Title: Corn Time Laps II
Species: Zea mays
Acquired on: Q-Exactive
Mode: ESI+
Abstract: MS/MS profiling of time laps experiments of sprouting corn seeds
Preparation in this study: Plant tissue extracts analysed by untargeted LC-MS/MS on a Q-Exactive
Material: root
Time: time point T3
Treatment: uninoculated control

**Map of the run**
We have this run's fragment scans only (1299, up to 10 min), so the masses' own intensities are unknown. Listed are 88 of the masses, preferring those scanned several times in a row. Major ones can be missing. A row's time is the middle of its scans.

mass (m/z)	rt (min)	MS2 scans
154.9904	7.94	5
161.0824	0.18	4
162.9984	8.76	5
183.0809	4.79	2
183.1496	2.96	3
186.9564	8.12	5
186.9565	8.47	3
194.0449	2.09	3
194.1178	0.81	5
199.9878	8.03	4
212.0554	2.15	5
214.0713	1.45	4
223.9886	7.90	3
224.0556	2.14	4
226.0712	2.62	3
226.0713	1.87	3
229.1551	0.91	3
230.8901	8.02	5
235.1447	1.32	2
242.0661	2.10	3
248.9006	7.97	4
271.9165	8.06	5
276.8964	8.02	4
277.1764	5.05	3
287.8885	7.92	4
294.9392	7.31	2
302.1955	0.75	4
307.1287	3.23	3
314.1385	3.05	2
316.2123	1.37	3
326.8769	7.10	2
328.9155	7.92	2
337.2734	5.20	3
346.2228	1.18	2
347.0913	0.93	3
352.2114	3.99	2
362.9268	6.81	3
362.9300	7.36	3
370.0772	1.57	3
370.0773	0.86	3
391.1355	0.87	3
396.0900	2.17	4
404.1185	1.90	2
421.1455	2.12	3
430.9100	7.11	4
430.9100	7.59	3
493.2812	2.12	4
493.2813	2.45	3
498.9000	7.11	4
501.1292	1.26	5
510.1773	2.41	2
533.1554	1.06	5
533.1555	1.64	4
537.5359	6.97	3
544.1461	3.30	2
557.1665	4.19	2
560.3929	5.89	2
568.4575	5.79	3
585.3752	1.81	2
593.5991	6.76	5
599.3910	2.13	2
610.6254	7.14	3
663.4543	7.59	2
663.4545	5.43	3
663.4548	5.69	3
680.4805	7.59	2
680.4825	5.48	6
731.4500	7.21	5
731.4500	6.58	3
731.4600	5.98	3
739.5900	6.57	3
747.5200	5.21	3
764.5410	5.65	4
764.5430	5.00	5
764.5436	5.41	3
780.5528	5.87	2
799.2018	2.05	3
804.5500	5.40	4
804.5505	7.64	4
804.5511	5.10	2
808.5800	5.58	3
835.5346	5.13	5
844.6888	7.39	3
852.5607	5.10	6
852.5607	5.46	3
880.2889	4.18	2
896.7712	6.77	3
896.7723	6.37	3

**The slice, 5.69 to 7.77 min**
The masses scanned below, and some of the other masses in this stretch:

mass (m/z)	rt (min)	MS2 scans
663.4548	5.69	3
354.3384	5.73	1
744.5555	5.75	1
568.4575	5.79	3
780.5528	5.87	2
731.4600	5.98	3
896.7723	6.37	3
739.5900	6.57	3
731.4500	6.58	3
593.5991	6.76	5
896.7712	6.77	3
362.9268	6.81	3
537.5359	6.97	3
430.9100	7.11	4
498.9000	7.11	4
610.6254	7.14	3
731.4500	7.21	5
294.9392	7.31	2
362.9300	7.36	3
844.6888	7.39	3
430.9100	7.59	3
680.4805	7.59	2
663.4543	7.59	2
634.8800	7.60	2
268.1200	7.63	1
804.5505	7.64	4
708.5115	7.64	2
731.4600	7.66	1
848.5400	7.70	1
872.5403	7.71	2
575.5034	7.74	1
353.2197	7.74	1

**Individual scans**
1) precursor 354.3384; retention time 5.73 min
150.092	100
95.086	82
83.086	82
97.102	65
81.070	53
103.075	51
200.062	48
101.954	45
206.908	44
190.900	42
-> Best ion formula, uncertain: C22H44NO2+.
Assigned peaks: 81.070: C6H9+; 83.086: C6H11+; 95.086: C7H11+; 97.102: C7H13+; 103.075: C5H11O2+

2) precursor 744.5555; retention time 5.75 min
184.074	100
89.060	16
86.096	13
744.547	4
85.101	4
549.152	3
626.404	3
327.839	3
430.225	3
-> Best ion formula, uncertain: C41H79NO8P+. Class: Glycerophospholipids.
Assigned peaks: 86.096: C5H12N+; 184.074: C5H15NO4P+; 744.547: C41H79NO8P+ precursor

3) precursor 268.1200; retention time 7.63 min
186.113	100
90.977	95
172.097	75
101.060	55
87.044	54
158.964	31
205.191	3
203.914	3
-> Small ions: 101.060 C5H9O2+, 87.044 C4H7O2+. Formula: undetermined. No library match.

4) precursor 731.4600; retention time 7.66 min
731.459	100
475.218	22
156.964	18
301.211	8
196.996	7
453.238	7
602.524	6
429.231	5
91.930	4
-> Best ion formula, uncertain: C40H69NaO8P+. A better scan would help confirm this.

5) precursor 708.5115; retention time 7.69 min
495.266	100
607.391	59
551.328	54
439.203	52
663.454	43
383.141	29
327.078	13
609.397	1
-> Losses from the precursor: C2H7N to 663.454. Tentative formulas, best first: C44H71NO4P+, score 0.11. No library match.

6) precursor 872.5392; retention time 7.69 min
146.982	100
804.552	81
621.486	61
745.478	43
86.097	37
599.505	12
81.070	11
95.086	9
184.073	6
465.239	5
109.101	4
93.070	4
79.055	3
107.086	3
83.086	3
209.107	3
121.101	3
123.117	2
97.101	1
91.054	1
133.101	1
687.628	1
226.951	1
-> Small ions: 95.086 C7H11+, 86.097 C5H12N+, 81.070 C6H9+. Formula: undetermined. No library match.

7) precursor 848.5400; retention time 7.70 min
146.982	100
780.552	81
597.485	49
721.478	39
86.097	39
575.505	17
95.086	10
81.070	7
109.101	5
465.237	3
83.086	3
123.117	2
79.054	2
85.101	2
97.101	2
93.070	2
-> Small ions: 95.086 C7H11+, 86.097 C5H12N+, 81.070 C6H9+. Formula: undetermined. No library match.

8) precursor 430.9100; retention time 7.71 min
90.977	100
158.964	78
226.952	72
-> Likely salt cluster ion.

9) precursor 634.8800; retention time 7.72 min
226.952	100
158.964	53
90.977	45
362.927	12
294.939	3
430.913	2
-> Likely salt cluster ion.

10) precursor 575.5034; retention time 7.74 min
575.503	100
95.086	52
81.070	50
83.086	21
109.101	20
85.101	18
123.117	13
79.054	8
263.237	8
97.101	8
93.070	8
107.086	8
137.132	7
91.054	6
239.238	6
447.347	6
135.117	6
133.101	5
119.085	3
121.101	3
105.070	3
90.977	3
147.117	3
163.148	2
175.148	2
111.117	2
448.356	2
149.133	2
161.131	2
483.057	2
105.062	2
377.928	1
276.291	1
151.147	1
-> Composition C37H67O4+; not identified further. Class: Glycerolipids. A better scan would help confirm this.
Assigned peaks: 79.054: C6H7+; 81.070: C6H9+; 83.086: C6H11+; 85.101: C6H13+; 91.054: C7H7+; 93.070: C7H9+; 95.086: C7H11+; 97.101: C7H13+; 105.070: C8H9+; 107.086: C8H11+; 109.101: C8H13+; 111.117: C8H15+; 119.085: C9H11+; 121.101: C9H13+; 123.117: C9H15+; 133.101: C10H13+; 135.117: C10H15+; 137.132: C10H17+; 147.117: C11H15+; 163.148: C12H19+; 175.148: C13H19+; 239.238: C16H31O+; 263.237: C18H31O+; 447.347: C28H47O4+; 575.503: C37H67O4+ precursor

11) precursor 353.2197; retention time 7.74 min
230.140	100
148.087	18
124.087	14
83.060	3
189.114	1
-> Small ions: 148.087 C8H10N3+, 124.087 C6H10N3+. Formula: undetermined. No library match.

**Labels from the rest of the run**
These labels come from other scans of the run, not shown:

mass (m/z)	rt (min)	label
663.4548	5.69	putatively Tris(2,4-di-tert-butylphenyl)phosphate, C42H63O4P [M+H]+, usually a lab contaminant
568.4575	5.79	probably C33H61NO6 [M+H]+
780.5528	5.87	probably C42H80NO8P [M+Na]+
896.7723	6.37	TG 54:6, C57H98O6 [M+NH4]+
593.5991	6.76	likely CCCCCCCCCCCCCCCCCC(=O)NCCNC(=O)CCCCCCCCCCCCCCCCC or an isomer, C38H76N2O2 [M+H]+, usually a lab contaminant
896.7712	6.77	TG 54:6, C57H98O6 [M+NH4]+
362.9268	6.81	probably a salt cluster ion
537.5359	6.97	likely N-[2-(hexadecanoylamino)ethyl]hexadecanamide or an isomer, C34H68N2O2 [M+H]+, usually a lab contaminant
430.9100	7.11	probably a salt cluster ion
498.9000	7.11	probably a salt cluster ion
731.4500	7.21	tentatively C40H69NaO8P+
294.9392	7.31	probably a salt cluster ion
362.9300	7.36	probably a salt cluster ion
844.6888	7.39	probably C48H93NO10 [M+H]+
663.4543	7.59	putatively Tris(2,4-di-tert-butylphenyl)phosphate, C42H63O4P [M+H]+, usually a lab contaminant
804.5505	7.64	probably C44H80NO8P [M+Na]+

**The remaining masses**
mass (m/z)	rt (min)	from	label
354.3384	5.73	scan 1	tentatively C22H44NO2+
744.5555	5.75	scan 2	tentatively C41H79NO8P+
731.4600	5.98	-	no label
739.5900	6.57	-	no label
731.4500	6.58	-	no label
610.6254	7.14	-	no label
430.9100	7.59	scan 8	probably a salt cluster ion
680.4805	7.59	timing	probably [M+NH4]+ of the molecule that gives 663.4543 (putatively Tris(2,4-di-tert-butylphenyl)phosphate), usually a lab contaminant
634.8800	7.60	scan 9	probably a salt cluster ion
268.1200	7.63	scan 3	no label
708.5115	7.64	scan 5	no label
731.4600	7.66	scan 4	tentatively C40H69NaO8P+
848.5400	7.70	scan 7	no label
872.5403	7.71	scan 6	no label
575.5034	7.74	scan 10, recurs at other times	probably C37H67O4+ (perhaps background, or a peak's tail)
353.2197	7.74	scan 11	no label

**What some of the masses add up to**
- At 7.59 min, 2 masses probably come from one molecule, putatively Tris(2,4-di-tert-butylphenyl)phosphate (C42H63O4P), usually a lab contaminant: 663.4543 [M+H]+ and 680.4805 [M+NH4]+.